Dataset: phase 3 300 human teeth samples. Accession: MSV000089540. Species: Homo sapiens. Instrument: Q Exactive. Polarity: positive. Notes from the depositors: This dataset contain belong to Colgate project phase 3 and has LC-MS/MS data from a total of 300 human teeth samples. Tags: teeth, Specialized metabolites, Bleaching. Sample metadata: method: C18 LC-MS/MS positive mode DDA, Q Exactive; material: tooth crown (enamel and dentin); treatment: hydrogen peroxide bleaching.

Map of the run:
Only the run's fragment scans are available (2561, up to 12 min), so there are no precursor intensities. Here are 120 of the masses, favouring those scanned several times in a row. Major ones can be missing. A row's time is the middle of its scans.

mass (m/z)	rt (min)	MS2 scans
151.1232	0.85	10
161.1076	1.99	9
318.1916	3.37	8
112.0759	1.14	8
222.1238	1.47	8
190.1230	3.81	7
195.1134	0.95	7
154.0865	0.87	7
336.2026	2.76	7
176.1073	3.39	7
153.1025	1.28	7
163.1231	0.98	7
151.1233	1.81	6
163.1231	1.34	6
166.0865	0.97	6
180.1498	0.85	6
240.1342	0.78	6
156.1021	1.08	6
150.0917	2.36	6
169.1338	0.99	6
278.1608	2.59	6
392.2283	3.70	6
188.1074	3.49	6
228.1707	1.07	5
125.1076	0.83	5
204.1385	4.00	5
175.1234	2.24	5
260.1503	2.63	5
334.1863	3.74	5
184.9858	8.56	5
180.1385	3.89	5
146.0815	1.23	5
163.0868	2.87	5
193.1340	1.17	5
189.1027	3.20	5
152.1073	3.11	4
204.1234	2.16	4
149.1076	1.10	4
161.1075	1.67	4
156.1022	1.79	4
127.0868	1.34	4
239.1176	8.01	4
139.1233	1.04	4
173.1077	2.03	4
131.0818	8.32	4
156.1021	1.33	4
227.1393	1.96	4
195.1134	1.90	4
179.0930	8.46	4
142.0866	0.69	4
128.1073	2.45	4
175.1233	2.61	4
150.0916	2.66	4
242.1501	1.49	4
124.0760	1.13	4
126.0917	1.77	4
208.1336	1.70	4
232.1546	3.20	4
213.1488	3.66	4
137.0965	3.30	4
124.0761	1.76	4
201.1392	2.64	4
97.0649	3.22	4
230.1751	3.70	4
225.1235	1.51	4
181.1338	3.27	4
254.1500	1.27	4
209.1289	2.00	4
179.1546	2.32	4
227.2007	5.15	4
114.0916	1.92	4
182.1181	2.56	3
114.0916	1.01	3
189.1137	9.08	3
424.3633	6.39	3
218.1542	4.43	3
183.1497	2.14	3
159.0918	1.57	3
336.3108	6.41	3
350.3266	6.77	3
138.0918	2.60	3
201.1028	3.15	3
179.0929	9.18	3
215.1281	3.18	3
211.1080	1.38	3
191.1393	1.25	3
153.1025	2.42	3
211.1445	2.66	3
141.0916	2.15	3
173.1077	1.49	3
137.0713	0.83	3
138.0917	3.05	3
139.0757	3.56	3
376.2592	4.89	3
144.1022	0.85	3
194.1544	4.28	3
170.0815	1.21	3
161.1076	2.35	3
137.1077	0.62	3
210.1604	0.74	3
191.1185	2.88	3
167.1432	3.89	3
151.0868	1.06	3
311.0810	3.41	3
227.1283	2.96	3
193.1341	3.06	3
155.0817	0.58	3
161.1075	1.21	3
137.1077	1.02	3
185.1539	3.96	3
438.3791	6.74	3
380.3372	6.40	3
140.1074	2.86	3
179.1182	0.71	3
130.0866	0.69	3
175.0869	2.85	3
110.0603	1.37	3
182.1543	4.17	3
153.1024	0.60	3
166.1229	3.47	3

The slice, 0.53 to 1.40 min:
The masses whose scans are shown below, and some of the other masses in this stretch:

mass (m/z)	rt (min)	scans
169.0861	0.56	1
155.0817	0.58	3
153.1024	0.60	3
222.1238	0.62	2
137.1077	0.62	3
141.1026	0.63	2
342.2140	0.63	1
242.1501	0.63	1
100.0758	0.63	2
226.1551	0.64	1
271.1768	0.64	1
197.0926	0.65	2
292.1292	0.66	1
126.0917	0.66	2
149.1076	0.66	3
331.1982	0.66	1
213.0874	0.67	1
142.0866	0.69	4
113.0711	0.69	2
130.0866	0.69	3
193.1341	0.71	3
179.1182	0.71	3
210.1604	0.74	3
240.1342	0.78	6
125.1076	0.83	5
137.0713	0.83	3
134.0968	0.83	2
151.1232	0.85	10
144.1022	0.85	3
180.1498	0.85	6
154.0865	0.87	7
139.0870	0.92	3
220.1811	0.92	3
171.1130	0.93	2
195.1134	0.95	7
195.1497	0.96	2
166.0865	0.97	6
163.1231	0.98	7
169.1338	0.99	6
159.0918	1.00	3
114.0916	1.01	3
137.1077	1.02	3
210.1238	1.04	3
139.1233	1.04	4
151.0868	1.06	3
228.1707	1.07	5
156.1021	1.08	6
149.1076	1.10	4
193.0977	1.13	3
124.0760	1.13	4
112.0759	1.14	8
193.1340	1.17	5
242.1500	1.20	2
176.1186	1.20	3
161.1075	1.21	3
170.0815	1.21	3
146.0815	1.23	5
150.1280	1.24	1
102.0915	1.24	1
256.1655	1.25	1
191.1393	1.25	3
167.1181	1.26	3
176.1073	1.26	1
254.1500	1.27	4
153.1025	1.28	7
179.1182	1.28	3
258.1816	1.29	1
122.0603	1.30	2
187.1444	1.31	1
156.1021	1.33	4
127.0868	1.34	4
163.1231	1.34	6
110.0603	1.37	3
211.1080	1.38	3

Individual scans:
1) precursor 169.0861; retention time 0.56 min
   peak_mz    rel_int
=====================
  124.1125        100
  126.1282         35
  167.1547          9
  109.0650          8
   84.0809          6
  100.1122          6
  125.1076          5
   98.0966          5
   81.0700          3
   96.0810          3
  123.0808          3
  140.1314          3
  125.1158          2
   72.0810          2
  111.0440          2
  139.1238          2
Tentative composition C9H13O3+. Some main peaks are unassigned, so the spectrum may be mixed.

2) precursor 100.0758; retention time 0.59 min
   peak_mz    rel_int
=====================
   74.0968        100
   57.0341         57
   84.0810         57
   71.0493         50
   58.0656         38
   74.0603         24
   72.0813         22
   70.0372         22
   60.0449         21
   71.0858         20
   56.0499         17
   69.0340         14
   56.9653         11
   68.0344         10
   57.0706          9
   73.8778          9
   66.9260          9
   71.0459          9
The ion is C5H10NO+. (p = 0.99).
Annotated peaks: m/z 56.0499 C3H6N+ (C2H4O lost); m/z 57.0341 C3H5O+ (C2H5N lost); m/z 57.0706 C4H9+ (HNCO lost); m/z 58.0656 C3H8N+ (C2H2O lost); m/z 60.0449 C2H6NO+ (C3H4 lost); m/z 69.0340 C4H5O+ (CH5N lost); m/z 71.0493 C4H7O+ (CH3N lost); m/z 72.0813 C4H10N+ (CO lost); m/z 74.0603 C3H8NO+ (C2H2 lost)

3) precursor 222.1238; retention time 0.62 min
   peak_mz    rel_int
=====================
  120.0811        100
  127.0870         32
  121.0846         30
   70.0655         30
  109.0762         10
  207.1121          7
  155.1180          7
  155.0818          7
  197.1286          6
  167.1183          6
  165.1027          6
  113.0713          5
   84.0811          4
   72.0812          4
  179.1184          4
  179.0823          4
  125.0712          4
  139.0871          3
The ion is C11H16N3O2+. (p = 0.97). Class: Carboxylic acids and derivatives. This scan alone may not settle the call.
Annotated peaks: m/z 70.0655 C4H8N+; m/z 109.0762 C6H9N2+; m/z 113.0713 C5H9N2O+; m/z 120.0811 C8H10N+; m/z 127.0870 C6H11N2O+ (C5H5NO lost); m/z 155.0818 C7H11N2O2+ (C4H5N lost); m/z 155.1180 C8H15N2O+ (C3HNO lost); m/z 165.1027 C9H13N2O+ (C2H3NO lost); m/z 167.1183 C9H15N2O+ (C2HNO lost)

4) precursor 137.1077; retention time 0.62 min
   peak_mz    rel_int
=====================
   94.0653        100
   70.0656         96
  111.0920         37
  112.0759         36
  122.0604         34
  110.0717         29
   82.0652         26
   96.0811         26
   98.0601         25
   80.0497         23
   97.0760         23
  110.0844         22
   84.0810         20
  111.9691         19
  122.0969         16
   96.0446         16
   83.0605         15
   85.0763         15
Tentative composition C8H13N2+. (p = 0.78).
Annotated peaks: m/z 70.0656 C4H8N+ (C4H5N lost); m/z 80.0497 C5H6N+ (C3H7N lost); m/z 82.0652 C5H8N+ (C3H5N lost); m/z 83.0605 C4H7N2+ (C4H6 lost); m/z 84.0810 C5H10N+ (C3H3N lost); m/z 85.0763 C4H9N2+ (C4H4 lost); m/z 94.0653 C6H8N+ (C2H5N lost); m/z 96.0811 C6H10N+ (C2H3N lost); m/z 97.0760 C5H9N2+ (C3H4 lost); m/z 111.0920 C6H11N2+ (C2H2 lost)

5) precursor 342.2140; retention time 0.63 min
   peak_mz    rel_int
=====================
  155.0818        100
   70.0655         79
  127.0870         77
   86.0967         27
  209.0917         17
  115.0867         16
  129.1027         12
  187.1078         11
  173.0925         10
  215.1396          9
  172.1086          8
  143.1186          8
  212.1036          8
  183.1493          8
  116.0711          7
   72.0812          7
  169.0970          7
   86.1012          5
Ion C15H28N5O4+, likely [M+H]+ of C15H27N5O4; structure open. (p = 0.87).
Annotated peaks: m/z 70.0655 C4H8N+; m/z 72.0812 C4H10N+; m/z 86.0967 C5H12N+; m/z 115.0867 C5H11N2O+; m/z 116.0711 C5H10NO2+; m/z 127.0870 C6H11N2O+; m/z 129.1027 C6H13N2O+; m/z 143.1186 C7H15N2O+; m/z 155.0818 C7H11N2O2+; m/z 169.0970 C8H13N2O2+; m/z 172.1086 C7H14N3O2+; m/z 173.0925 C7H13N2O3+; m/z 183.1493 C10H19N2O+; m/z 187.1078 C8H15N2O3+; m/z 209.0917 C10H13N2O3+; m/z 212.1036 C9H14N3O3+; m/z 215.1396 C10H19N2O3+

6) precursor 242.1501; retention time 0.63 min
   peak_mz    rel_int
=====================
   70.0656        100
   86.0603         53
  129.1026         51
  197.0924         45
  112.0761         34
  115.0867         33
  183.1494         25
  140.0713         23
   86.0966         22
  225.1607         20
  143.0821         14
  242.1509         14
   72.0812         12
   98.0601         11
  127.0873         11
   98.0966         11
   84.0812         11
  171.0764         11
Tentative composition C11H20N3O3+. (p = 0.75).
Annotated peaks: m/z 70.0656 C4H8N+; m/z 72.0812 C4H10N+; m/z 84.0812 C5H10N+; m/z 86.0603 C4H8NO+; m/z 86.0966 C5H12N+; m/z 98.0601 C5H8NO+; m/z 98.0966 C6H12N+; m/z 112.0761 C6H10NO+; m/z 115.0867 C5H11N2O+; m/z 127.0873 C6H11N2O+; m/z 129.1026 C6H13N2O+; m/z 140.0713 C7H10NO2+; m/z 143.0821 C6H11N2O2+ (C5H9NO lost); m/z 171.0764 C7H11N2O3+ (C4H9N lost); m/z 183.1494 C10H19N2O+ (CHNO2 lost); m/z 197.0924 C9H13N2O3+ (C2H7N lost); m/z 242.1509 precursor

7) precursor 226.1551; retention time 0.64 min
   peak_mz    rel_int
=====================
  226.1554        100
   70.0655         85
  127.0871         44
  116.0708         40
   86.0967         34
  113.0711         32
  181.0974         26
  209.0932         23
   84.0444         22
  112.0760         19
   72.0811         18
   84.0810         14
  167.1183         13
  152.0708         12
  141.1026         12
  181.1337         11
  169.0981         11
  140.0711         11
Tentative composition C11H20N3O2+. This scan alone may not settle the call. (p = 0.89).
Annotated peaks: m/z 70.0655 C4H8N+; m/z 72.0811 C4H10N+; m/z 84.0444 C4H6NO+; m/z 84.0810 C5H10N+; m/z 86.0967 C5H12N+; m/z 112.0760 C6H10NO+; m/z 113.0711 C5H9N2O+; m/z 116.0708 C5H10NO2+; m/z 127.0871 C6H11N2O+ (C5H9NO lost); m/z 140.0711 C7H10NO2+ (C4H10N2 lost); m/z 141.1026 C7H13N2O+ (C4H7NO lost); m/z 152.0708 C8H10NO2+ (C3H10N2 lost); m/z 167.1183 C9H15N2O+ (C2H5NO lost); m/z 169.0981 C8H13N2O2+ (C3H7N lost); m/z 181.0974 C9H13N2O2+ (C2H7N lost); m/z 181.1337 C10H17N2O+ (CH3NO lost); m/z 226.1554 precursor

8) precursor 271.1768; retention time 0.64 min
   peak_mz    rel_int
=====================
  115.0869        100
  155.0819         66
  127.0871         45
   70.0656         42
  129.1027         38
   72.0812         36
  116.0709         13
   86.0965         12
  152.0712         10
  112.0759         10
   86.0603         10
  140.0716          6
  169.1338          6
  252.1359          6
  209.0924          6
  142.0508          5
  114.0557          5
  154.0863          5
Ion C12H23N4O3+, likely [M+H]+ of C12H22N4O3; structure open. (p = 0.72).
Ranked candidates for C12H22N4O3 [M+H]+: 0.13 CC(C)C(NC(=O)CN)C(=O)N1CCCC1C(N)=O (in silico); 0.03 CC(C)C(N)C(=O)NCC(=O)N1CCCC1C(N)=O (in silico); 0.84 something else
Annotated peaks: m/z 70.0656 C4H8N+; m/z 72.0812 C4H10N+; m/z 86.0603 C4H8NO+; m/z 86.0965 C5H12N+; m/z 112.0759 C6H10NO+; m/z 114.0557 C5H8NO2+; m/z 115.0869 C5H11N2O+; m/z 116.0709 C5H10NO2+; m/z 127.0871 C6H11N2O+; m/z 129.1027 C6H13N2O+; m/z 140.0716 C7H10NO2+; m/z 142.0508 C6H8NO3+; m/z 152.0712 C8H10NO2+; m/z 154.0863 C8H12NO2+; m/z 155.0819 C7H11N2O2+; m/z 169.1338 C9H17N2O+

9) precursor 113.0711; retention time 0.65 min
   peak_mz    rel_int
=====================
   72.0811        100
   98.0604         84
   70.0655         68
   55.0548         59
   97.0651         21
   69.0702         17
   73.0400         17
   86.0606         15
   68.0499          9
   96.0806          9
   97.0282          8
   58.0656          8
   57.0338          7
The ion is C5H9N2O+.

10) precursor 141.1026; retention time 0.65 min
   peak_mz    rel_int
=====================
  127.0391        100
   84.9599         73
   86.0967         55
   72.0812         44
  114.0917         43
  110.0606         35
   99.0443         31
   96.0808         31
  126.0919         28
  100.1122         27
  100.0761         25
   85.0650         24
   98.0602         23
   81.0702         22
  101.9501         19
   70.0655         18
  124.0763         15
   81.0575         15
Tentative composition C7H13N2O+. Possibly formed in the source. (p = 0.88).
Annotated peaks: m/z 70.0655 C4H8N+ (C3H5NO lost); m/z 72.0812 C4H10N+ (C3H3NO lost); m/z 81.0702 C6H9+ (CH4N2O lost); m/z 85.0650 C5H9O+ (C2H4N2 lost); m/z 86.0967 C5H12N+ (C2HNO lost); m/z 96.0808 C6H10N+ (CH3NO lost); m/z 98.0602 C5H8NO+ (C2H5N lost); m/z 100.0761 C5H10NO+ (C2H3N lost); m/z 110.0606 C6H8NO+ (CH5N lost); m/z 114.0917 C6H12NO+ (HCN lost); m/z 124.0763 C7H10NO+ (NH3 lost)

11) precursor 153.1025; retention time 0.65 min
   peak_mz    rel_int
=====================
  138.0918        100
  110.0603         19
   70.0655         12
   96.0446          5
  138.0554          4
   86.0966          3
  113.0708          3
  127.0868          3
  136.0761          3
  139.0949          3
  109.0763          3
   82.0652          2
The ion is C8H13N2O+.

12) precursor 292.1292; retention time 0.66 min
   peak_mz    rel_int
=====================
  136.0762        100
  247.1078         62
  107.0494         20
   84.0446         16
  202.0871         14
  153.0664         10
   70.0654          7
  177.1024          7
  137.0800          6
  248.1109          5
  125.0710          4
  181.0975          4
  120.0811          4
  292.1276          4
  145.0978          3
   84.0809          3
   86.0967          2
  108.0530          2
Tentative composition C14H18N3O4+. (p = 0.76). Class: Carboxylic acids and derivatives.
Annotated peaks: m/z 70.0654 C4H8N+; m/z 84.0446 C4H6NO+; m/z 107.0494 C7H7O+; m/z 125.0710 C6H9N2O+; m/z 136.0762 C8H10NO+; m/z 153.0664 C7H9N2O2+; m/z 177.1024 C10H13N2O+; m/z 181.0975 C9H13N2O2+; m/z 202.0871 C12H12NO2+ (C2H6N2O2 lost); m/z 247.1078 C13H15N2O3+ (CH3NO lost); m/z 292.1276 precursor

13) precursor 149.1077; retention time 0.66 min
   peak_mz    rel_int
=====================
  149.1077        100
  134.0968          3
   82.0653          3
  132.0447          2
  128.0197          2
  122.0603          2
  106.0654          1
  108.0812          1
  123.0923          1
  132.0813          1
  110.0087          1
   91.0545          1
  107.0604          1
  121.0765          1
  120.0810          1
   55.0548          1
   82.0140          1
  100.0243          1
The ion is C9H13N2+. (p = 0.95).
Annotated peaks: m/z 55.0548 C4H7+ (C5H6N2 lost); m/z 82.0653 C5H8N+ (C4H5N lost); m/z 91.0545 C7H7+ (C2H6N2 lost); m/z 106.0654 C7H8N+ (C2H5N lost); m/z 107.0604 C6H7N2+ (C3H6 lost); m/z 108.0812 C7H10N+ (C2H3N lost); m/z 120.0810 C8H10N+ (CH3N lost); m/z 121.0765 C7H9N2+ (C2H4 lost); m/z 123.0923 C7H11N2+ (C2H2 lost); m/z 132.0813 C9H10N+ (NH3 lost); m/z 149.1077 precursor

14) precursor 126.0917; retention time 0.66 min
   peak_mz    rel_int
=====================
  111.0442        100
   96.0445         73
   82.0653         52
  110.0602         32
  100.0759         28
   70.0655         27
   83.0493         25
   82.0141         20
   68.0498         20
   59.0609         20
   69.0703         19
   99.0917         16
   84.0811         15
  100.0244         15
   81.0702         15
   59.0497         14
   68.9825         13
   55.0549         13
The ion is C7H12NO+. This scan alone may not settle the call. (p = 0.92).
Annotated peaks: m/z 55.0549 C4H7+ (C3H5NO lost); m/z 59.0497 C3H7O+ (C4H5N lost); m/z 68.0498 C4H6N+ (C3H6O lost); m/z 69.0703 C5H9+ (C2H3NO lost); m/z 70.0655 C4H8N+ (C3H4O lost); m/z 81.0702 C6H9+ (CH3NO lost); m/z 82.0653 C5H8N+ (C2H4O lost); m/z 83.0493 C5H7O+ (C2H5N lost); m/z 84.0811 C5H10N+ (C2H2O lost); m/z 96.0445 C5H6NO+ (C2H6 lost); m/z 100.0759 C5H10NO+ (C2H2 lost); m/z 110.0602 C6H8NO+ (CH4 lost)

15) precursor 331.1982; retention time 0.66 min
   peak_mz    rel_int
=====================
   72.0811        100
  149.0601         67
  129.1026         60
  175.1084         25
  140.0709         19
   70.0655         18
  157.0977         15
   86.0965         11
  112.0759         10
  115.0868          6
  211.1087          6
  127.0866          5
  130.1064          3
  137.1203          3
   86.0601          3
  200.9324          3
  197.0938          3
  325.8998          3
Tentative composition C14H27N4O5+. (p = 0.55).
Annotated peaks: m/z 70.0655 C4H8N+; m/z 72.0811 C4H10N+; m/z 86.0965 C5H12N+; m/z 112.0759 C6H10NO+; m/z 115.0868 C5H11N2O+; m/z 127.0866 C6H11N2O+; m/z 129.1026 C6H13N2O+; m/z 140.0709 C7H10NO2+; m/z 149.0601 C9H9O2+; m/z 157.0977 C7H13N2O2+; m/z 175.1084 C7H15N2O3+; m/z 211.1087 C10H15N2O3+

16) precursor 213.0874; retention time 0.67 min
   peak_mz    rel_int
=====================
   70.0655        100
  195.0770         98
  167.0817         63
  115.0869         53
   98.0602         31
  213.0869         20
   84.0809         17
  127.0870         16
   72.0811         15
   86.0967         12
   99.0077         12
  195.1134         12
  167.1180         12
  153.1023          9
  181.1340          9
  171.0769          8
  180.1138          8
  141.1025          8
Tentatively 4-oxo-4-[(2-oxopiperidin-3-yl)amino]but-2-enoic acid, O=C(O)C=CC(=O)NC1CCCNC1=O or a related isomer (C9H12N2O4, [M+H]+). (p = 0.51). Class: Carboxylic acids and derivatives.
Ranked candidates for C9H12N2O4 [M+H]+: 0.20 4-oxo-4-[(2-oxopiperidin-3-yl)amino]but-2-enoic acid, O=C(O)C=CC(=O)NC1CCCNC1=O; 0.80 something else
Annotated peaks: m/z 70.0655 C4H8N+; m/z 72.0811 C4H10N+; m/z 84.0809 C5H10N+; m/z 98.0602 C5H8NO+; m/z 99.0077 C4H3O3+; m/z 115.0869 C5H11N2O+ (C4H2O3 lost); m/z 127.0870 C6H11N2O+ (C3H2O3 lost); m/z 141.1025 C7H13N2O+ (C2O3 lost); m/z 167.0817 C8H11N2O2+ (CH2O2 lost); m/z 171.0769 C7H11N2O3+ (C2H2O lost); m/z 195.0770 C9H11N2O3+ (H2O lost); m/z 213.0869 precursor

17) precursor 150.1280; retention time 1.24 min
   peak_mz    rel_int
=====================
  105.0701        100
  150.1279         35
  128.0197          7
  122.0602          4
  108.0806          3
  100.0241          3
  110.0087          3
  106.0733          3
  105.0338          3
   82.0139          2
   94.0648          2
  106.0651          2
The ion is C10H16N+. (p = 1.00).
Annotated peaks: m/z 105.0701 C8H9+ (C2H7N lost); m/z 150.1279 precursor

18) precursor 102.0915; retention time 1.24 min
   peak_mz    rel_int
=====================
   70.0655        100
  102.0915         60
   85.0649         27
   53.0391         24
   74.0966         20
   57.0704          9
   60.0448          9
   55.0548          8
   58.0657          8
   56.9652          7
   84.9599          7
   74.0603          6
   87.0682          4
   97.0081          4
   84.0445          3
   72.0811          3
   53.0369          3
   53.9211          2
The ion is C5H12NO+. (p = 1.00).
Annotated peaks: m/z 53.0391 C4H5+; m/z 55.0548 C4H7+ (CH5NO lost); m/z 57.0704 C4H9+ (CH3NO lost); m/z 58.0657 C3H8N+ (C2H4O lost); m/z 60.0448 C2H6NO+ (C3H6 lost); m/z 70.0655 C4H8N+ (CH4O lost); m/z 74.0603 C3H8NO+ (C2H4 lost); m/z 74.0966 C4H12N+ (CO lost); m/z 85.0649 C5H9O+ (NH3 lost); m/z 102.0915 precursor

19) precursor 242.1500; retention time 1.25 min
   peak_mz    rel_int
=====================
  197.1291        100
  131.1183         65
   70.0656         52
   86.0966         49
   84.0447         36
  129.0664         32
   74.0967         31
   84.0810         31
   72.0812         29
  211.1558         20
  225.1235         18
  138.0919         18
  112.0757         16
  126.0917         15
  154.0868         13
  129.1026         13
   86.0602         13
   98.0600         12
The ion is C11H20N3O3+. (p = 0.99). Class: Carboxylic acids and derivatives.
Annotated peaks: m/z 70.0656 C4H8N+; m/z 72.0812 C4H10N+; m/z 74.0967 C4H12N+; m/z 84.0447 C4H6NO+; m/z 84.0810 C5H10N+; m/z 86.0602 C4H8NO+; m/z 86.0966 C5H12N+; m/z 98.0600 C5H8NO+; m/z 112.0757 C6H10NO+; m/z 126.0917 C7H12NO+; m/z 129.0664 C5H9N2O2+; m/z 129.1026 C6H13N2O+; m/z 131.1183 C6H15N2O+; m/z 138.0919 C8H12NO+; m/z 154.0868 C8H12NO2+ (C3H8N2O lost); m/z 197.1291 C10H17N2O2+ (CH3NO lost); m/z 225.1235 C11H17N2O3+ (NH3 lost)

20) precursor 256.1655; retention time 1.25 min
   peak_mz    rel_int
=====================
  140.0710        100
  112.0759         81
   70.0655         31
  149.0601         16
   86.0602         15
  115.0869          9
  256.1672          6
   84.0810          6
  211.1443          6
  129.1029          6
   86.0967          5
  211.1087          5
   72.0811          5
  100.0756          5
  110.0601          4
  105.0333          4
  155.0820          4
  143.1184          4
The ion is C12H22N3O3+. (p = 0.96). Class: Carboxylic acids and derivatives.
Annotated peaks: m/z 70.0655 C4H8N+; m/z 72.0811 C4H10N+; m/z 84.0810 C5H10N+; m/z 86.0602 C4H8NO+; m/z 86.0967 C5H12N+; m/z 100.0756 C5H10NO+; m/z 105.0333 C7H5O+; m/z 110.0601 C6H8NO+; m/z 112.0759 C6H10NO+; m/z 115.0869 C5H11N2O+; m/z 129.1029 C6H13N2O+; m/z 140.0710 C7H10NO2+; m/z 149.0601 C9H9O2+; m/z 155.0820 C7H11N2O2+; m/z 211.1087 C10H15N2O3+ (C2H7N lost); m/z 211.1443 C11H19N2O2+ (CH3NO lost); m/z 256.1672 precursor

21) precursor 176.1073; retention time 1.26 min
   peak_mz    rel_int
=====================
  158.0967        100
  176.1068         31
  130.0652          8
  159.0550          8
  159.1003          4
The ion is C11H14NO+. (p = 1.00).
Annotated peaks: m/z 130.0652 C9H8N+ (C2H6O lost); m/z 158.0967 C11H12N+ (H2O lost); m/z 176.1068 precursor

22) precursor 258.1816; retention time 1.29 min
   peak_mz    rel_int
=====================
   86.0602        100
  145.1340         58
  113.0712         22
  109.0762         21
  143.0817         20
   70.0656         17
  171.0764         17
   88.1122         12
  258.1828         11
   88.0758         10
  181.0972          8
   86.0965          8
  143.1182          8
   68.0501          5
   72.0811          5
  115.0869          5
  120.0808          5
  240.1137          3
Ion C12H24N3O3+, likely [M+H]+ of C12H23N3O3; structure open. (p = 0.91). Class: Carboxylic acids and derivatives.
Ranked candidates for C12H23N3O3 [M+H]+: 0.14 CC(C)CCNC(=O)CNC(=O)C1CC(O)CN1 (in silico); 0.04 CCC(C)CNC(=O)CNC(=O)C1CC(O)CN1 (in silico); 0.82 something else
Annotated peaks: m/z 68.0501 C4H6N+; m/z 70.0656 C4H8N+; m/z 72.0811 C4H10N+; m/z 86.0602 C4H8NO+; m/z 86.0965 C5H12N+; m/z 88.0758 C4H10NO+; m/z 88.1122 C5H14N+; m/z 109.0762 C6H9N2+; m/z 113.0712 C5H9N2O+; m/z 115.0869 C5H11N2O+; m/z 120.0808 C8H10N+; m/z 143.0817 C6H11N2O2+; m/z 143.1182 C7H15N2O+; m/z 145.1340 C7H17N2O+; m/z 171.0764 C7H11N2O3+ (C5H13N lost); m/z 181.0972 C9H13N2O2+; m/z 258.1828 precursor

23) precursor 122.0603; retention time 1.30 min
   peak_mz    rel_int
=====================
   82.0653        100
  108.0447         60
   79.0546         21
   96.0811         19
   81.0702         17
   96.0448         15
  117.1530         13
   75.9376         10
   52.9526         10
The ion is C7H8NO+. (p = 0.98).
Annotated peaks: m/z 79.0546 C6H7+ (HNCO lost); m/z 96.0448 C5H6NO+ (C2H2 lost); m/z 108.0447 C6H6NO+ (CH2 lost)

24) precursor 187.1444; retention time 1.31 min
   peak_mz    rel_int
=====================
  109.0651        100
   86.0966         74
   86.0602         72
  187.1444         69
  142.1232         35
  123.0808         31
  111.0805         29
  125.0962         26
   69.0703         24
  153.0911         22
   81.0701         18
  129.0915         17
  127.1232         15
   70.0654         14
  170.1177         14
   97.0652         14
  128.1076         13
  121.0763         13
The ion is C9H19N2O2+. (p = 0.96).
Annotated peaks: m/z 69.0703 C5H9+; m/z 70.0654 C4H8N+; m/z 81.0701 C6H9+; m/z 86.0602 C4H8NO+; m/z 86.0966 C5H12N+; m/z 97.0652 C6H9O+ (C3H10N2O lost); m/z 109.0651 C7H9O+; m/z 111.0805 C7H11O+ (C2H8N2O lost); m/z 121.0763 C7H9N2+; m/z 123.0808 C8H11O+; m/z 125.0962 C8H13O+ (CH6N2O lost); m/z 127.1232 C7H15N2+ (C2H4O2 lost); m/z 128.1076 C7H14NO+ (C2H5NO lost); m/z 129.0915 C7H13O2+ (C2H6N2 lost); m/z 142.1232 C8H16NO+ (CH3NO lost); m/z 170.1177 C9H16NO2+ (NH3 lost); m/z 187.1444 precursor

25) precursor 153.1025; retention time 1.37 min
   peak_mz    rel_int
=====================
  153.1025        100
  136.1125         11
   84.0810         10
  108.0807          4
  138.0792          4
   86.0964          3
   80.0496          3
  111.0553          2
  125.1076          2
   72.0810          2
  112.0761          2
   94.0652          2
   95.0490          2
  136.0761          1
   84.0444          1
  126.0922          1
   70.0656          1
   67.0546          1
Ion C8H13N2O+, likely [M+H]+ of C8H12N2O; structure open. (p = 0.87).
Annotated peaks: m/z 67.0546 C5H7+ (C3H6N2O lost); m/z 70.0656 C4H8N+ (C4H5NO lost); m/z 72.0810 C4H10N+ (C4H3NO lost); m/z 80.0496 C5H6N+ (C3H7NO lost); m/z 84.0444 C4H6NO+ (C4H7N lost); m/z 84.0810 C5H10N+ (C3H3NO lost); m/z 86.0964 C5H12N+ (C3HNO lost); m/z 94.0652 C6H8N+ (C2H5NO lost); m/z 95.0490 C6H7O+ (C2H6N2 lost); m/z 108.0807 C7H10N+ (CH3NO lost); m/z 111.0553 C5H7N2O+ (C3H6 lost); m/z 112.0761 C6H10NO+ (C2H3N lost); m/z 125.1076 C7H13N2+ (CO lost); m/z 126.0922 C7H12NO+ (HCN lost); m/z 136.0761 C8H10NO+ (NH3 lost); m/z 138.0792 C7H10N2O+•; m/z 153.1025 precursor

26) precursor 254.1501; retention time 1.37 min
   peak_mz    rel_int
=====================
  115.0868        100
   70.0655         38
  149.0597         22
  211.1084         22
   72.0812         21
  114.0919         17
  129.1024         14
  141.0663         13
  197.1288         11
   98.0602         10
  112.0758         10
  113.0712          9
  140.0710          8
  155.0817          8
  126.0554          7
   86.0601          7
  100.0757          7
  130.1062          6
Tentative composition C12H20N3O3+. (p = 0.75).
Annotated peaks: m/z 70.0655 C4H8N+; m/z 72.0812 C4H10N+; m/z 86.0601 C4H8NO+; m/z 98.0602 C5H8NO+; m/z 100.0757 C5H10NO+; m/z 112.0758 C6H10NO+; m/z 113.0712 C5H9N2O+; m/z 114.0919 C6H12NO+; m/z 115.0868 C5H11N2O+; m/z 126.0554 C6H8NO2+; m/z 129.1024 C6H13N2O+; m/z 140.0710 C7H10NO2+; m/z 141.0663 C6H9N2O2+; m/z 149.0597 C9H9O2+; m/z 155.0817 C7H11N2O2+ (C5H9NO lost); m/z 197.1288 C10H17N2O2+ (C2H3NO lost); m/z 211.1084 C10H15N2O3+ (C2H5N lost)

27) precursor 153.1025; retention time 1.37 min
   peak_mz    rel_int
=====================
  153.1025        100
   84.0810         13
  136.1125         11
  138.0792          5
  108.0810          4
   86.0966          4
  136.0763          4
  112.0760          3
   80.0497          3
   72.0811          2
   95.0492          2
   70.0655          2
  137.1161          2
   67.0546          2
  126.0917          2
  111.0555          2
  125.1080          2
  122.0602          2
Ion C8H13N2O+, likely [M+H]+ of C8H12N2O; structure open. (p = 0.94).
Annotated peaks: m/z 67.0546 C5H7+ (C3H6N2O lost); m/z 70.0655 C4H8N+ (C4H5NO lost); m/z 72.0811 C4H10N+ (C4H3NO lost); m/z 80.0497 C5H6N+ (C3H7NO lost); m/z 84.0810 C5H10N+ (C3H3NO lost); m/z 86.0966 C5H12N+ (C3HNO lost); m/z 95.0492 C6H7O+ (C2H6N2 lost); m/z 108.0810 C7H10N+ (CH3NO lost); m/z 111.0555 C5H7N2O+ (C3H6 lost); m/z 112.0760 C6H10NO+ (C2H3N lost); m/z 122.0602 C7H8NO+ (CH5N lost); m/z 125.1080 C7H13N2+ (CO lost); m/z 126.0917 C7H12NO+ (HCN lost); m/z 136.0763 C8H10NO+ (NH3 lost); m/z 138.0792 C7H10N2O+•; m/z 153.1025 precursor

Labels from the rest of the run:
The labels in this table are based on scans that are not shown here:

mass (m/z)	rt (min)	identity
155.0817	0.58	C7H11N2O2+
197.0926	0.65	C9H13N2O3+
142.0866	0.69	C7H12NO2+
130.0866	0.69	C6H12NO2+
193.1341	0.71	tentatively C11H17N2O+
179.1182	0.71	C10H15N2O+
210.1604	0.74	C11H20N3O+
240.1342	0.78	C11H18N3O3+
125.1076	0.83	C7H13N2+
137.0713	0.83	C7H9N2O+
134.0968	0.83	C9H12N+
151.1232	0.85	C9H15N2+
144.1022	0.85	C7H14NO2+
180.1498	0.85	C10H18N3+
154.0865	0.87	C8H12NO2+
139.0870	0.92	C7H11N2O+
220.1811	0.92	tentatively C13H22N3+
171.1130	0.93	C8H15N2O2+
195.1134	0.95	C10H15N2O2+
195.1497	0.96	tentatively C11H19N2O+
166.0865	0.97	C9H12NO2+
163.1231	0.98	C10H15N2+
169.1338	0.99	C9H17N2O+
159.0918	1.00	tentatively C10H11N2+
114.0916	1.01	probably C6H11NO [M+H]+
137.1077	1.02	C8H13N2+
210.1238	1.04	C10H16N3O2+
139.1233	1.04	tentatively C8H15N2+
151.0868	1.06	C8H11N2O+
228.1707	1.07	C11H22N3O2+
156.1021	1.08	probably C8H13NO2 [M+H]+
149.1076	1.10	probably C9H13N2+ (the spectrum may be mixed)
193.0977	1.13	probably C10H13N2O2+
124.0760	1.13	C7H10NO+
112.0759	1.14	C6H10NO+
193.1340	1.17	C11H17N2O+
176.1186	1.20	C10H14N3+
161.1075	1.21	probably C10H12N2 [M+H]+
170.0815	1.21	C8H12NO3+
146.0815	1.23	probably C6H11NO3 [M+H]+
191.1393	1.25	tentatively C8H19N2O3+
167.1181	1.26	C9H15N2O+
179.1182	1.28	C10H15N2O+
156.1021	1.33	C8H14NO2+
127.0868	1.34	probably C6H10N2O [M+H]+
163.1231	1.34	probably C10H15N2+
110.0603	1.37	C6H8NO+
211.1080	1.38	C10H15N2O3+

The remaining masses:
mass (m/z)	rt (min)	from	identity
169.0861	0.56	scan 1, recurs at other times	tentatively C9H13O3+ (the spectrum may be mixed) (perhaps background, or a peak's tail)
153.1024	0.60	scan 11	probably C8H13N2O+
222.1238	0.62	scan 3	probably C11H16N3O2+
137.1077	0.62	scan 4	tentatively C8H13N2+
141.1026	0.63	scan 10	tentatively C7H13N2O+
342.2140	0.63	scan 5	probably C15H27N5O4 [M+H]+
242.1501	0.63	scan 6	tentatively C11H20N3O3+
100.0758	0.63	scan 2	C5H10NO+
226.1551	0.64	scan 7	tentatively C11H20N3O2+
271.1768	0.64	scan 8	probably C12H22N4O3 [M+H]+
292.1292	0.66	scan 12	tentatively C14H18N3O4+
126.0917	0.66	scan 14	probably C7H12NO+
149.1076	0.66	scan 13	C9H13N2+
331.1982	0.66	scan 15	tentatively C14H27N4O5+
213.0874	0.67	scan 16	tentatively 4-oxo-4-[(2-oxopiperidin-3-yl)amino]but-2-enoic acid or an isomer, C9H12N2O4 [M+H]+
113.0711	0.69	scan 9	probably C5H9N2O+
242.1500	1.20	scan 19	C11H20N3O3+
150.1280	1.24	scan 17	C10H16N+
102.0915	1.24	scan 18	C5H12NO+
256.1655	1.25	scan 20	C12H22N3O3+
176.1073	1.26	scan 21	C11H14NO+
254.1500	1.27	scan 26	tentatively C12H20N3O3+
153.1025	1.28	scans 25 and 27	probably C8H12N2O [M+H]+
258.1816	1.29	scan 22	probably C12H23N3O3 [M+H]+
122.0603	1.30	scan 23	C7H8NO+
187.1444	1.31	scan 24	C9H19N2O2+